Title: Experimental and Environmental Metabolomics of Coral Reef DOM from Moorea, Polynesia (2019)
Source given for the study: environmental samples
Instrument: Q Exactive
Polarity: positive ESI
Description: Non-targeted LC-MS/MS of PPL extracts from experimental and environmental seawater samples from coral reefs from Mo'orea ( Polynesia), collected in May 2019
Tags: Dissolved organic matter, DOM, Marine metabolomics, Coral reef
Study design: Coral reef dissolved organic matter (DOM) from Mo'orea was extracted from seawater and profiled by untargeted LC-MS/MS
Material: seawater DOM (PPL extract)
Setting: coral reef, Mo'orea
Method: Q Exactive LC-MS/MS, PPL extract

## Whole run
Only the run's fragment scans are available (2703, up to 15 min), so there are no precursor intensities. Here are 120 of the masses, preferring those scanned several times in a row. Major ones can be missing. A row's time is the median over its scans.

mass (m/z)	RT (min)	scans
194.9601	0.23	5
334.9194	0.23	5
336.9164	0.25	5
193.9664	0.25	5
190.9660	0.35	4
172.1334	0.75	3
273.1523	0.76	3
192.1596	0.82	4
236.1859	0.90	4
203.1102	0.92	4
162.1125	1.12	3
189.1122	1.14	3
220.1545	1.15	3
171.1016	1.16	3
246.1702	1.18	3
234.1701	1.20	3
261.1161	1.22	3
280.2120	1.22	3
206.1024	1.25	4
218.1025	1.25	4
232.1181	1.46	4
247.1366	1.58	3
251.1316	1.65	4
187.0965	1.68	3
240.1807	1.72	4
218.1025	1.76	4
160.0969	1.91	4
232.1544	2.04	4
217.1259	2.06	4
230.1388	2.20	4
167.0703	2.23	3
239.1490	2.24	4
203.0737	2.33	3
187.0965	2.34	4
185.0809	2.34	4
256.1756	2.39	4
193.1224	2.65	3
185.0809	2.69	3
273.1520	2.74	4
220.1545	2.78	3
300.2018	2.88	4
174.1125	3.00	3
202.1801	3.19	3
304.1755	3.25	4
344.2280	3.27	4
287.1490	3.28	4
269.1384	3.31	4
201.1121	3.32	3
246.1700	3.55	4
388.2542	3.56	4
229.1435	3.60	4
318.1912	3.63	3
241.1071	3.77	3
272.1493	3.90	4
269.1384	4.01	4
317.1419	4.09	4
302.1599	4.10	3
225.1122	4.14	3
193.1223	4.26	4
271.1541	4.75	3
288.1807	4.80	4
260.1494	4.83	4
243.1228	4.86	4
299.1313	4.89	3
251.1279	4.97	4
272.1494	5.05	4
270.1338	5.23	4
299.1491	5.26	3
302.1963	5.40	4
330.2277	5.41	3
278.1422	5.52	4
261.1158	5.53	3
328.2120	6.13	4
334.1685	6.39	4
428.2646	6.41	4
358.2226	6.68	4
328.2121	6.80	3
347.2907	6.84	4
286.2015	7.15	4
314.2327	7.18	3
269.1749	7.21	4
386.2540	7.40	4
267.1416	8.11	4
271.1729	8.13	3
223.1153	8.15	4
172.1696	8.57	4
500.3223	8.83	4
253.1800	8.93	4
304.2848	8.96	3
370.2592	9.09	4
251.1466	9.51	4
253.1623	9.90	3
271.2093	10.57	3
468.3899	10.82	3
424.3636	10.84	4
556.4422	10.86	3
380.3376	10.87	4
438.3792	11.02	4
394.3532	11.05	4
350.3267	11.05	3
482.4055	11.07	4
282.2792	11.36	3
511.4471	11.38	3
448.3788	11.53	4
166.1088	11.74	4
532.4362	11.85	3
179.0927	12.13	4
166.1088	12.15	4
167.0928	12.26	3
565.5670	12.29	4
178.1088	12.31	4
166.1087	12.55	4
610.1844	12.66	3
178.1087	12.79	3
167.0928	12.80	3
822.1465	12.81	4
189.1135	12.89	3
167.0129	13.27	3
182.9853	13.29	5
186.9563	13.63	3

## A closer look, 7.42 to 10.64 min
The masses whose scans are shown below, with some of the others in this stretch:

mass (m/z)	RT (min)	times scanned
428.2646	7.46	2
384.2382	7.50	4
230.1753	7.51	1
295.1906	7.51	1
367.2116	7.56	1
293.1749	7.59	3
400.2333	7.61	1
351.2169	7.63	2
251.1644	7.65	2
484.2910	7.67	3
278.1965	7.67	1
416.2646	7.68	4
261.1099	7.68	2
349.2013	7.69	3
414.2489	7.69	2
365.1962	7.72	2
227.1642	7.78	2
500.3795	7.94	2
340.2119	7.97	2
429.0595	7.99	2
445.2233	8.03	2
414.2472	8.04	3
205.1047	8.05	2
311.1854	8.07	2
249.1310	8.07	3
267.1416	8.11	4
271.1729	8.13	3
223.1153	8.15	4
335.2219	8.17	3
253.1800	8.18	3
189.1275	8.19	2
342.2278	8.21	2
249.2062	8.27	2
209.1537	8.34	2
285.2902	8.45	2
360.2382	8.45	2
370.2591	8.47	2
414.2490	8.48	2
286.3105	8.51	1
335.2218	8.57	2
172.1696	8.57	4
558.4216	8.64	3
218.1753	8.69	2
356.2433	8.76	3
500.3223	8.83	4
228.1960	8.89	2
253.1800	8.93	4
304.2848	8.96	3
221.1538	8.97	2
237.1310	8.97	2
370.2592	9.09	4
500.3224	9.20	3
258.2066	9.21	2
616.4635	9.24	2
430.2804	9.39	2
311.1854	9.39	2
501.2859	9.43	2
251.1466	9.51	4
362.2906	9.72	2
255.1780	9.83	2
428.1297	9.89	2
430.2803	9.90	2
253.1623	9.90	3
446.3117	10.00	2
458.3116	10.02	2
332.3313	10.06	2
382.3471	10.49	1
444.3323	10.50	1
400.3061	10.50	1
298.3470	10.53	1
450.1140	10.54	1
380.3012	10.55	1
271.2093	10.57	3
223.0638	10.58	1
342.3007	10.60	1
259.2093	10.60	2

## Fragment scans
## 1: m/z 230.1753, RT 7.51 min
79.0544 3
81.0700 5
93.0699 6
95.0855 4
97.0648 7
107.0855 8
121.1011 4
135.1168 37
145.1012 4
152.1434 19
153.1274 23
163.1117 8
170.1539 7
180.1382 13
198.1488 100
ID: Likely formula C12H23NO3 ([M+H]+, ion C12H24NO3+). Likely class: Fatty Acyls.
Assigned peaks:
198.1488: C11H20NO2+ (loss of CH4O)
180.1382: C11H18NO+
170.1539: C10H20NO+ (loss of C2H4O2)
163.1117: C11H15O+
153.1274: C10H17O+ (loss of C2H7NO2)
152.1434: C10H18N+ (loss of C2H6O3)
135.1168: C10H15+
107.0855: C8H11+
97.0648: C6H9O+
95.0855: C7H11+
93.0699: C7H9+
81.0700: C6H9+

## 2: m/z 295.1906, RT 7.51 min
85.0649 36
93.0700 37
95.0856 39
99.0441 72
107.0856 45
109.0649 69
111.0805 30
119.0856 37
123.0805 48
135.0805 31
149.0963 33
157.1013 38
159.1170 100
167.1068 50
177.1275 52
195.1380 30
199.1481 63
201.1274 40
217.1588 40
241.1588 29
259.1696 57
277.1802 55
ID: Likely formula C17H26O4 ([M+H]+, ion C17H27O4+).
Assigned peaks:
277.1802: C17H25O3+ (loss of H2O)
259.1696: C17H23O2+ (loss of 2 H2O)
241.1588: C17H21O+ (loss of 3 H2O)
217.1588: C15H21O+ (loss of C2H6O3)
201.1274: C14H17O+
199.1481: C15H19+
195.1380: C12H19O2+
177.1275: C12H17O+
167.1068: C10H15O2+
159.1170: C12H15+
157.1013: C12H13+
119.0856: C9H11+
111.0805: C7H11O+
109.0649: C7H9O+
107.0856: C8H11+
99.0441: C5H7O2+
95.0856: C7H11+
93.0700: C7H9+
85.0649: C5H9O+

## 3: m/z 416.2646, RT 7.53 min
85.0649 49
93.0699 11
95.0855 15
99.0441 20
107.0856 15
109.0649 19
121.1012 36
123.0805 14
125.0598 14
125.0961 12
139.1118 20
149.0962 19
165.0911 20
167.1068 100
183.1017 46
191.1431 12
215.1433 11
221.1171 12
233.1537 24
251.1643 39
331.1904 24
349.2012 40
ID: Likely formula C21H34O7 ([M+NH4]+, ion C21H38NO7+).
Assigned peaks:
349.2012: C20H29O5+
331.1904: C20H27O4+
251.1643: C15H23O3+
221.1171: C13H17O3+
215.1433: C15H19O+
191.1431: C13H19O+
183.1017: C10H15O3+
167.1068: C10H15O2+
165.0911: C10H13O2+
139.1118: C9H15O+
125.0961: C8H13O+
125.0598: C7H9O2+
109.0649: C7H9O+
107.0856: C8H11+
99.0441: C5H7O2+
95.0855: C7H11+
93.0699: C7H9+
85.0649: C5H9O+

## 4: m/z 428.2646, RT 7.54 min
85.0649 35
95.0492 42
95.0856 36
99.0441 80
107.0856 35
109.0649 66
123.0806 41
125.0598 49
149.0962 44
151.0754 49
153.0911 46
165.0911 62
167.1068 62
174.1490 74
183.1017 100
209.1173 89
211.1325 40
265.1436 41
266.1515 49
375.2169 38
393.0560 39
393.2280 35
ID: Ion formula C22H38NO7+; adduct and structure open.
Assigned peaks:
393.2280: C22H33O6+ (loss of H2O + NH3)
375.2169: C22H31O5+ (loss of 2 H2O + NH3)
266.1515: C15H22O4+•
265.1436: C15H21O4+
211.1325: C12H19O3+
209.1173: C12H17O3+
183.1017: C10H15O3+
174.1490: C9H20NO2+
167.1068: C10H15O2+
165.0911: C10H13O2+
153.0911: C9H13O2+
151.0754: C9H11O2+
125.0598: C7H9O2+
109.0649: C7H9O+
107.0856: C8H11+
99.0441: C5H7O2+
95.0856: C7H11+
95.0492: C6H7O+
85.0649: C5H9O+

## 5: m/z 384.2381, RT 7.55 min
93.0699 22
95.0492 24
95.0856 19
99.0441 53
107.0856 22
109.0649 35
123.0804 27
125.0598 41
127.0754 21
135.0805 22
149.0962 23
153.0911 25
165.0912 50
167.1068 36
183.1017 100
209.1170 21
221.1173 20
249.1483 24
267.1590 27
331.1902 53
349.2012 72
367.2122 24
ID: Likely formula C20H30O6 ([M+NH4]+, ion C20H34NO6+).
Assigned peaks:
367.2122: C20H31O6+ (loss of NH3)
349.2012: C20H29O5+ (loss of H2O + NH3)
331.1902: C20H27O4+ (loss of 2 H2O + NH3)
267.1590: C15H23O4+
249.1483: C15H21O3+
221.1173: C13H17O3+
209.1170: C12H17O3+
183.1017: C10H15O3+
167.1068: C10H15O2+
165.0912: C10H13O2+
153.0911: C9H13O2+
127.0754: C7H11O2+
125.0598: C7H9O2+
109.0649: C7H9O+
107.0856: C8H11+
99.0441: C5H7O2+
95.0856: C7H11+
95.0492: C6H7O+
93.0699: C7H9+

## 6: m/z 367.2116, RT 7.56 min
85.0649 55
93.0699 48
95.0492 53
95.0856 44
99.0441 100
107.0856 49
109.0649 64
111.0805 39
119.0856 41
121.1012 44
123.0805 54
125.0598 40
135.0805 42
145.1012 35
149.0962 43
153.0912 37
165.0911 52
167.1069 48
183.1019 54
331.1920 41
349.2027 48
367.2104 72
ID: Ion formula C20H31O6+; adduct and structure open.
Assigned peaks:
367.2104: C20H31O6+ precursor
183.1019: C10H15O3+
167.1069: C10H15O2+
165.0911: C10H13O2+
153.0912: C9H13O2+
145.1012: C11H13+
125.0598: C7H9O2+
119.0856: C9H11+
111.0805: C7H11O+
109.0649: C7H9O+
107.0856: C8H11+
99.0441: C5H7O2+
95.0856: C7H11+
95.0492: C6H7O+
93.0699: C7H9+
85.0649: C5H9O+

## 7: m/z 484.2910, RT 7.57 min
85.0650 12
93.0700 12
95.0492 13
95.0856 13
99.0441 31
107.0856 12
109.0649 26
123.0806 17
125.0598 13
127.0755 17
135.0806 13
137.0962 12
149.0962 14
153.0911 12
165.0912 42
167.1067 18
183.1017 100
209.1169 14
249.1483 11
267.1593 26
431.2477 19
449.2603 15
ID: Likely formula C25H38O8 ([M+NH4]+, ion C25H42NO8+).
Assigned peaks:
267.1593: C15H23O4+
249.1483: C15H21O3+
209.1169: C12H17O3+
183.1017: C10H15O3+
167.1067: C10H15O2+
165.0912: C10H13O2+
153.0911: C9H13O2+
137.0962: C9H13O+
127.0755: C7H11O2+
125.0598: C7H9O2+
109.0649: C7H9O+
107.0856: C8H11+
99.0441: C5H7O2+
95.0856: C7H11+
95.0492: C6H7O+
93.0700: C7H9+
85.0650: C5H9O+

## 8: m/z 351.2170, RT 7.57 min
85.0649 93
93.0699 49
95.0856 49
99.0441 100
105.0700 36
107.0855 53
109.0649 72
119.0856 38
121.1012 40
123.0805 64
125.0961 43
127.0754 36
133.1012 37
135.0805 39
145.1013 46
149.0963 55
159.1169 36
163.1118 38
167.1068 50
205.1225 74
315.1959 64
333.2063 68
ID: Ion formula C20H31O5+; adduct and structure open.
Assigned peaks:
333.2063: C20H29O4+ (loss of H2O)
315.1959: C20H27O3+ (loss of 2 H2O)
205.1225: C13H17O2+
167.1068: C10H15O2+
163.1118: C11H15O+
159.1169: C12H15+
145.1013: C11H13+
133.1012: C10H13+
127.0754: C7H11O2+
125.0961: C8H13O+
119.0856: C9H11+
109.0649: C7H9O+
107.0855: C8H11+
105.0700: C8H9+
99.0441: C5H7O2+
95.0856: C7H11+
93.0699: C7H9+
85.0649: C5H9O+

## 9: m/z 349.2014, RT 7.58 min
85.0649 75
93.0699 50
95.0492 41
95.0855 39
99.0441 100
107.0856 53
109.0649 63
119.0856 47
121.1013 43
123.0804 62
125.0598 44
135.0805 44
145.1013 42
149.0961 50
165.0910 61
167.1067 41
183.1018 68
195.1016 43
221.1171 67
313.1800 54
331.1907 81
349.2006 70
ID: Ion formula C20H29O5+; adduct and structure open.
Assigned peaks:
349.2006: C20H29O5+ precursor
331.1907: C20H27O4+ (loss of H2O)
313.1800: C20H25O3+ (loss of 2 H2O)
221.1171: C13H17O3+
195.1016: C11H15O3+
183.1018: C10H15O3+
167.1067: C10H15O2+
165.0910: C10H13O2+
145.1013: C11H13+
125.0598: C7H9O2+
119.0856: C9H11+
109.0649: C7H9O+
107.0856: C8H11+
99.0441: C5H7O2+
95.0855: C7H11+
95.0492: C6H7O+
93.0699: C7H9+
85.0649: C5H9O+

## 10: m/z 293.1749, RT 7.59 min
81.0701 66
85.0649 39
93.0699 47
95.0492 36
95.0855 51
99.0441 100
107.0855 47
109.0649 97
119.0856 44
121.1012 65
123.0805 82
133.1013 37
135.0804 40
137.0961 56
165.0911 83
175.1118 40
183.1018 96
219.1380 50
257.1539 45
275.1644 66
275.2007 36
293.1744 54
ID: Ion formula C17H25O4+; adduct and structure open.
Assigned peaks:
293.1744: C17H25O4+ precursor
275.1644: C17H23O3+ (loss of H2O)
257.1539: C17H21O2+ (loss of 2 H2O)
219.1380: C14H19O2+ (loss of C3H6O2)
183.1018: C10H15O3+
175.1118: C12H15O+
165.0911: C10H13O2+
137.0961: C9H13O+
133.1013: C10H13+
119.0856: C9H11+
109.0649: C7H9O+
107.0855: C8H11+
99.0441: C5H7O2+
95.0855: C7H11+
95.0492: C6H7O+
93.0699: C7H9+
85.0649: C5H9O+
81.0701: C6H9+

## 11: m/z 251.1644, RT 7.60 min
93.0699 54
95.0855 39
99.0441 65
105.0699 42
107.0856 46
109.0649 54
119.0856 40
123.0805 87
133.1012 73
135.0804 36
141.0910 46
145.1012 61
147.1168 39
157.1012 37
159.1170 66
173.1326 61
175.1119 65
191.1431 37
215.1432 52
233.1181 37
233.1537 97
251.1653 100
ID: Ion formula C15H23O3+; adduct and structure open.
Assigned peaks:
251.1653: C15H23O3+ precursor
233.1537: C15H21O2+ (loss of H2O)
215.1432: C15H19O+ (loss of 2 H2O)
191.1431: C13H19O+ (loss of C2H4O2)
175.1119: C12H15O+ (loss of C3H8O2)
173.1326: C13H17+ (loss of C2H6O3)
159.1170: C12H15+ (loss of C3H8O3)
157.1012: C12H13+
147.1168: C11H15+
145.1012: C11H13+
141.0910: C8H13O2+
133.1012: C10H13+
119.0856: C9H11+
109.0649: C7H9O+
107.0856: C8H11+
105.0699: C8H9+
99.0441: C5H7O2+
95.0855: C7H11+
93.0699: C7H9+

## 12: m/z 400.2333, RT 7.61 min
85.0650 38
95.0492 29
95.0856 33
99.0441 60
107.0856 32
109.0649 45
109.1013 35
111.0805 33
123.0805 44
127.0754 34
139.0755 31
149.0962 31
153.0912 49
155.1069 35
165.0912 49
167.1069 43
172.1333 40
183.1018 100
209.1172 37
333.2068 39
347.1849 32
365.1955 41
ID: Ion formula C20H34NO7+; adduct and structure open.
Assigned peaks:
365.1955: C20H29O6+ (loss of H2O + NH3)
347.1849: C20H27O5+ (loss of 2 H2O + NH3)
209.1172: C12H17O3+
183.1018: C10H15O3+
172.1333: C9H18NO2+
167.1069: C10H15O2+
165.0912: C10H13O2+
155.1069: C9H15O2+
153.0912: C9H13O2+
139.0755: C8H11O2+
127.0754: C7H11O2+
111.0805: C7H11O+
109.1013: C8H13+
109.0649: C7H9O+
107.0856: C8H11+
99.0441: C5H7O2+
95.0856: C7H11+
95.0492: C6H7O+
85.0650: C5H9O+

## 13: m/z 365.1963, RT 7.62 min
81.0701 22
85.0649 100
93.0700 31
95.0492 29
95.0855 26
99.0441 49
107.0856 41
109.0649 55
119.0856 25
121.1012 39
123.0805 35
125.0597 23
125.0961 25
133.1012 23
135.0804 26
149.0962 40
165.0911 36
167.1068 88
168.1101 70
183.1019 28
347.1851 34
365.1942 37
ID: Ion formula C20H29O6+; adduct and structure open.
Assigned peaks:
365.1942: C20H29O6+ precursor
347.1851: C20H27O5+ (loss of H2O)
183.1019: C10H15O3+
167.1068: C10H15O2+
165.0911: C10H13O2+
133.1012: C10H13+
125.0961: C8H13O+
125.0597: C7H9O2+
119.0856: C9H11+
109.0649: C7H9O+
107.0856: C8H11+
99.0441: C5H7O2+
95.0855: C7H11+
95.0492: C6H7O+
93.0700: C7H9+
85.0649: C5H9O+
81.0701: C6H9+

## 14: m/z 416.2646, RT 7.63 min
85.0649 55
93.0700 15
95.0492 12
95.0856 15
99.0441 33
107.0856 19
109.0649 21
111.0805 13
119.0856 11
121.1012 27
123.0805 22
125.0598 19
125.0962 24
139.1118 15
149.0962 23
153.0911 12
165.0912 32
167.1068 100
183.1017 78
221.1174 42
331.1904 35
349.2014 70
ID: Likely formula C21H34O7 ([M+NH4]+, ion C21H38NO7+).
Assigned peaks:
349.2014: C20H29O5+
331.1904: C20H27O4+
221.1174: C13H17O3+
183.1017: C10H15O3+
167.1068: C10H15O2+
165.0912: C10H13O2+
153.0911: C9H13O2+
139.1118: C9H15O+
125.0962: C8H13O+
125.0598: C7H9O2+
119.0856: C9H11+
111.0805: C7H11O+
109.0649: C7H9O+
107.0856: C8H11+
99.0441: C5H7O2+
95.0856: C7H11+
95.0492: C6H7O+
93.0700: C7H9+
85.0649: C5H9O+

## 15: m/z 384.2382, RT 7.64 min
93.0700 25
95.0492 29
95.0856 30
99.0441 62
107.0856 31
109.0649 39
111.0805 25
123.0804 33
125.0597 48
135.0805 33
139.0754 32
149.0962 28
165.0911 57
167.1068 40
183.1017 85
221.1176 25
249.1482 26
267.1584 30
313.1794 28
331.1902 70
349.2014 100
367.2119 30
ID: Ion formula C20H34NO6+; adduct and structure open.
Assigned peaks:
367.2119: C20H31O6+ (loss of NH3)
349.2014: C20H29O5+ (loss of H2O + NH3)
331.1902: C20H27O4+ (loss of 2 H2O + NH3)
313.1794: C20H25O3+
267.1584: C15H23O4+
249.1482: C15H21O3+
221.1176: C13H17O3+
183.1017: C10H15O3+
167.1068: C10H15O2+
165.0911: C10H13O2+
139.0754: C8H11O2+
125.0597: C7H9O2+
111.0805: C7H11O+
109.0649: C7H9O+
107.0856: C8H11+
99.0441: C5H7O2+
95.0856: C7H11+
95.0492: C6H7O+
93.0700: C7H9+

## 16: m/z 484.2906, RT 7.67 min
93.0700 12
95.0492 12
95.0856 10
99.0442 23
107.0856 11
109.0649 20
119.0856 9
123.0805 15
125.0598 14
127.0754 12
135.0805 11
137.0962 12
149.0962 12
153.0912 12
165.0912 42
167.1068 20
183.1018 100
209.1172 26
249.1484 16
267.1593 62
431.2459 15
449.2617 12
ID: Likely formula C25H38O8 ([M+NH4]+, ion C25H42NO8+).
Assigned peaks:
267.1593: C15H23O4+
249.1484: C15H21O3+
209.1172: C12H17O3+
183.1018: C10H15O3+
167.1068: C10H15O2+
165.0912: C10H13O2+
153.0912: C9H13O2+
137.0962: C9H13O+
127.0754: C7H11O2+
125.0598: C7H9O2+
119.0856: C9H11+
109.0649: C7H9O+
107.0856: C8H11+
99.0442: C5H7O2+
95.0856: C7H11+
95.0492: C6H7O+
93.0700: C7H9+

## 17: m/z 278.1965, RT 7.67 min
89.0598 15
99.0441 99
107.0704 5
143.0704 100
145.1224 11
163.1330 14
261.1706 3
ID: Likely formula C13H24O5 ([M+NH4]+, ion C13H28NO5+).
Candidates for C13H24O5 [M+NH4]+, with the chance of each:
2-(2-butoxyethoxy)ethyl 4-oxopentanoate, CCCCOCCOCCOC(=O)CCC(C)=O: 0.40
not listed: 0.60
Assigned peaks:
163.1330: C8H19O3+
145.1224: C8H17O2+
143.0704: C7H11O3+
107.0704: C4H11O3+
99.0441: C5H7O2+
89.0598: C4H9O2+

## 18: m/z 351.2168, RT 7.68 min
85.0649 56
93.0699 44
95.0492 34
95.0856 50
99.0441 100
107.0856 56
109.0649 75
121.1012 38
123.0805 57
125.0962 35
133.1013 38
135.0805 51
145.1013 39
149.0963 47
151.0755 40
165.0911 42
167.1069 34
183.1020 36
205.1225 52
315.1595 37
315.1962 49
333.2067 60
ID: Ion formula C20H31O5+; adduct and structure open.
Assigned peaks:
333.2067: C20H29O4+ (loss of H2O)
315.1962: C20H27O3+ (loss of 2 H2O)
205.1225: C13H17O2+
183.1020: C10H15O3+
167.1069: C10H15O2+
165.0911: C10H13O2+
151.0755: C9H11O2+
145.1013: C11H13+
133.1013: C10H13+
125.0962: C8H13O+
109.0649: C7H9O+
107.0856: C8H11+
99.0441: C5H7O2+
95.0856: C7H11+
95.0492: C6H7O+
93.0699: C7H9+
85.0649: C5H9O+

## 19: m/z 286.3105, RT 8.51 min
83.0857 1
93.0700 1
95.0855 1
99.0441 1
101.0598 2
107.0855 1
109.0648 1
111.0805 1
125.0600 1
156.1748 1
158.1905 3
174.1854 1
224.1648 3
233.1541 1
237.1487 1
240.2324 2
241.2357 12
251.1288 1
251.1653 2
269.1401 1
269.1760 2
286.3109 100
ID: Tentative composition C18H40NO+. The call may need more than this one scan.

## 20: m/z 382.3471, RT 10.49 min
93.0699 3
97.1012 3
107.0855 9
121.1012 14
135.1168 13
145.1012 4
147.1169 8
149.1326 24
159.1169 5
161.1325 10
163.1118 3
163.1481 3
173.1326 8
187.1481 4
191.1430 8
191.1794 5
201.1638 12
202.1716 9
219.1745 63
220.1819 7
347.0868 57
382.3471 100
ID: Fragments with one fitting formula: 173.1326 C13H17+, 163.1481 C12H19+, 163.1118 C11H15O+, 161.1325 C12H17+, 159.1169 C12H15+, 149.1326 C11H17+, 147.1169 C11H15+, 145.1012 C11H13+, 135.1168 C10H15+, 107.0855 C8H11+, 97.1012 C7H13+, 93.0699 C7H9+. No formula scored well. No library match.

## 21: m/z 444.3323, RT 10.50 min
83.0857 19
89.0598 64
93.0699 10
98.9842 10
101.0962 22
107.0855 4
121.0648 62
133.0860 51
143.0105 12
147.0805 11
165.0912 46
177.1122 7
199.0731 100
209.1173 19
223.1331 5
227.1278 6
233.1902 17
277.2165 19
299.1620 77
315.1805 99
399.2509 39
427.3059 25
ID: Ion formula C24H46NO6+; adduct and structure open. Likely class: Benzene and substituted derivatives.
Assigned peaks:
427.3059: C24H43O6+ (loss of NH3)
315.1805: C16H27O6+
233.1902: C16H25O+
227.1278: C12H19O4+
223.1331: C13H19O3+
209.1173: C12H17O3+
165.0912: C10H13O2+
147.0805: C10H11O+
121.0648: C8H9O+
107.0855: C8H11+
101.0962: C6H13O+
93.0699: C7H9+
83.0857: C6H11+

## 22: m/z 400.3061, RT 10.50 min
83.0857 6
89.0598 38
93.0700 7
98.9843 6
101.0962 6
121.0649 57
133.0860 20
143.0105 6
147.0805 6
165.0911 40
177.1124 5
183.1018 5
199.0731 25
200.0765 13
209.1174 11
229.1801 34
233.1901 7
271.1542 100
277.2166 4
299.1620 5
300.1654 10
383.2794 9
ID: Tentatively Triton X-45(n=4), CC(C)(C)CC(C)(C)c1ccc(OCCOCCOCCOCCO)cc1 or a related isomer (C22H38O5, [M+NH4]+).
Candidates for C22H38O5 [M+NH4]+, with the chance of each:
Triton X-45(n=4), CC(C)(C)CC(C)(C)c1ccc(OCCOCCOCCOCCO)cc1: 0.35
not listed: 0.65
Assigned peaks:
383.2794: C22H39O5+ (loss of NH3)
271.1542: C14H23O5+
229.1801: C13H25O3+
209.1174: C12H17O3+
183.1018: C10H15O3+
165.0911: C10H13O2+
147.0805: C10H11O+
121.0649: C8H9O+
101.0962: C6H13O+
93.0700: C7H9+
83.0857: C6H11+

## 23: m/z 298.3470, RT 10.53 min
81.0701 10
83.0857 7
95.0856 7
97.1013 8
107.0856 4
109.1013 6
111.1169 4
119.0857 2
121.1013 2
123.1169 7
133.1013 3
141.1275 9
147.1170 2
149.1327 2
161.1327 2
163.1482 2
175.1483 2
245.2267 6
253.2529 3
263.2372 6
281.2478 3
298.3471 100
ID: Tentative composition C20H44N+.

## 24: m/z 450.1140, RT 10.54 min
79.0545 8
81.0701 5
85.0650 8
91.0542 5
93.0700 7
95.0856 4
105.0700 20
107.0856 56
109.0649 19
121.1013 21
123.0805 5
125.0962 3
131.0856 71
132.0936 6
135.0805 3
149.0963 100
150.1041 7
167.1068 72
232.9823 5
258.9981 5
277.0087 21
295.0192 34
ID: Fragments with one fitting formula: 167.1068 C10H15O2+, 131.0856 C10H11+, 109.0649 C7H9O+, 107.0856 C8H11+, 105.0700 C8H9+, 93.0700 C7H9+, 91.0542 C7H7+, 85.0650 C5H9O+, 79.0545 C6H7+. Tentative formulas, best first: C19H20N3O10+ 0.32; C15H26NNaO11P+ 0.18. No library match.

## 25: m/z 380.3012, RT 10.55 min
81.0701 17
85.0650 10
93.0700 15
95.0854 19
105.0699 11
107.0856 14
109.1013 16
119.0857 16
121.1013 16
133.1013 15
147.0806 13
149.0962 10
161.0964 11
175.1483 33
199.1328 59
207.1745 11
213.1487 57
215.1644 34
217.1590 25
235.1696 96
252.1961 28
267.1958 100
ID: Likely formula C19H38O6 ([M+NH4]+, ion C19H42NO6+). This scan alone may not settle the call.
Assigned peaks:
267.1958: C16H27O3+
207.1745: C14H23O+
199.1328: C11H19O3+
175.1483: C13H19+
161.0964: C11H13O+
147.0806: C10H11O+
133.1013: C10H13+
119.0857: C9H11+
109.1013: C8H13+
107.0856: C8H11+
105.0699: C8H9+
95.0854: C7H11+
93.0700: C7H9+
85.0650: C5H9O+
81.0701: C6H9+

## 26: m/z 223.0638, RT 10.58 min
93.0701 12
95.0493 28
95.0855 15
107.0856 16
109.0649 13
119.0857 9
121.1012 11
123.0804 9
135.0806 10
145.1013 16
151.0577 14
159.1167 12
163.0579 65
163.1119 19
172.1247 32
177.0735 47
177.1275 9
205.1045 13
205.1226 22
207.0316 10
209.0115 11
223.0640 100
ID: Fragments with one fitting formula: 119.0857 C9H11+, 109.0649 C7H9O+, 107.0856 C8H11+, 95.0855 C7H11+, 95.0493 C6H7O+, 93.0701 C7H9+. No formula scored well. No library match.

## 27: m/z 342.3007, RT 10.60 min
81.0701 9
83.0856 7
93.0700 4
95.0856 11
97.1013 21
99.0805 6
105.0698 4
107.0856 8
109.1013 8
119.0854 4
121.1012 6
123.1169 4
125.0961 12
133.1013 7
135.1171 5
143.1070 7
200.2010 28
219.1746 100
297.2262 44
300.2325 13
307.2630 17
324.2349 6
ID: Tentative composition C20H40NO3+.

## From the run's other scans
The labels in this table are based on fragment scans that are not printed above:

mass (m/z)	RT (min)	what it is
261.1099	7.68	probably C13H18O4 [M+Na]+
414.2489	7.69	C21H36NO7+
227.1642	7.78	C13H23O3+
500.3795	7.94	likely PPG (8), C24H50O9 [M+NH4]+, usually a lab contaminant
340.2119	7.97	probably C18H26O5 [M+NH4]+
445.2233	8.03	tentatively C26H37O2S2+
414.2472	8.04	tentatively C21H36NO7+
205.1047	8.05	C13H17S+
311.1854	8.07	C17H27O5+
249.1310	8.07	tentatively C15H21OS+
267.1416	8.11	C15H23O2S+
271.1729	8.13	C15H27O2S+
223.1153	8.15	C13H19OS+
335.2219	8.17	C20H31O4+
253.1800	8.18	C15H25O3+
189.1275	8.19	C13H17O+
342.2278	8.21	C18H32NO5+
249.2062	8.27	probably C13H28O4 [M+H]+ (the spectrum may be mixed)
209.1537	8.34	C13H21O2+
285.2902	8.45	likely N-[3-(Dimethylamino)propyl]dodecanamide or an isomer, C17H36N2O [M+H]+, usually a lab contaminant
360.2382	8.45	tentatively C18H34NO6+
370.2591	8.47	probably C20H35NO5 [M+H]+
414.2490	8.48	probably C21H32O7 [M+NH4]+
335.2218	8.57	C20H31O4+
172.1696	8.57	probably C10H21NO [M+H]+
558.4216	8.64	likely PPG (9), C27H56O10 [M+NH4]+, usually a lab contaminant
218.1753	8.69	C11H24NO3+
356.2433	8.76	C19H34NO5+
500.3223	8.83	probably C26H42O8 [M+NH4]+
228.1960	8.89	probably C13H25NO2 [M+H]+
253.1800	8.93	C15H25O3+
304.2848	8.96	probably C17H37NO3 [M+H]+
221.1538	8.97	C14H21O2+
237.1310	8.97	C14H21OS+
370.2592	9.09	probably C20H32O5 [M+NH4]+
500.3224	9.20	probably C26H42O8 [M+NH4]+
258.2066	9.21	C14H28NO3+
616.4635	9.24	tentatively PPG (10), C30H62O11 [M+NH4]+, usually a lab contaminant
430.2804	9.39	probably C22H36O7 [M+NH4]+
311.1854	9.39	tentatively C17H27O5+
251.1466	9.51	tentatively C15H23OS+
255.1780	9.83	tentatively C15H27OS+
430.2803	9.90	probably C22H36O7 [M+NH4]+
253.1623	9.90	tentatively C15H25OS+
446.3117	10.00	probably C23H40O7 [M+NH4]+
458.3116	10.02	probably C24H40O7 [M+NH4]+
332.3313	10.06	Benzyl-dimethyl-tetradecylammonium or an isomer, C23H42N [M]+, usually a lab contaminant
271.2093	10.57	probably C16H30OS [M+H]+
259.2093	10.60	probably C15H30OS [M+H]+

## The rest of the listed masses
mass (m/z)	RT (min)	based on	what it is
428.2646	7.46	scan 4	C22H38NO7+
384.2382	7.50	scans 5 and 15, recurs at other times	probably C20H30O6 [M+NH4]+ (perhaps background, or a peak's tail)
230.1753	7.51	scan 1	probably C12H23NO3 [M+H]+
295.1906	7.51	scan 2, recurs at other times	probably C17H26O4 [M+H]+ (perhaps background, or a peak's tail)
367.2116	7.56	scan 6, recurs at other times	C20H31O6+ (perhaps background, or a peak's tail)
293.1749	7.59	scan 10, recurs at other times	C17H25O4+ (perhaps background, or a peak's tail)
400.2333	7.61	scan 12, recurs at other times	C20H34NO7+ (perhaps background, or a peak's tail)
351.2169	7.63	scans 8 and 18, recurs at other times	C20H31O5+ (perhaps background, or a peak's tail)
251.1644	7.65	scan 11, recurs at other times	C15H23O3+ (perhaps background, or a peak's tail)
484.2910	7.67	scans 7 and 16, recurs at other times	probably C25H38O8 [M+NH4]+ (perhaps background, or a peak's tail)
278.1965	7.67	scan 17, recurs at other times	probably C13H24O5 [M+NH4]+ (perhaps background, or a peak's tail)
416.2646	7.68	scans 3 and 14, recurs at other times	probably C21H34O7 [M+NH4]+ (perhaps background, or a peak's tail)
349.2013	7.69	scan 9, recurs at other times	C20H29O5+ (perhaps background, or a peak's tail)
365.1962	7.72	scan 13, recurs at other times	C20H29O6+ (perhaps background, or a peak's tail)
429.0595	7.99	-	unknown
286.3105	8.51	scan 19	tentatively C18H40NO+
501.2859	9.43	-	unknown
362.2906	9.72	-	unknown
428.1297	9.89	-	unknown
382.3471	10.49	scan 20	unknown
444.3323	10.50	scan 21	C24H46NO6+, in a PEG-type series, so probably a contaminant
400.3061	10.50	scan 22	tentatively Triton X-45(n=4) or an isomer, C22H38O5 [M+NH4]+, usually a lab contaminant
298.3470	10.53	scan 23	tentatively C20H44N+
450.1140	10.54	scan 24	unknown
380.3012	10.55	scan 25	probably C19H38O6 [M+NH4]+
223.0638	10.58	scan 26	unknown
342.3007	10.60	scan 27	tentatively C20H40NO3+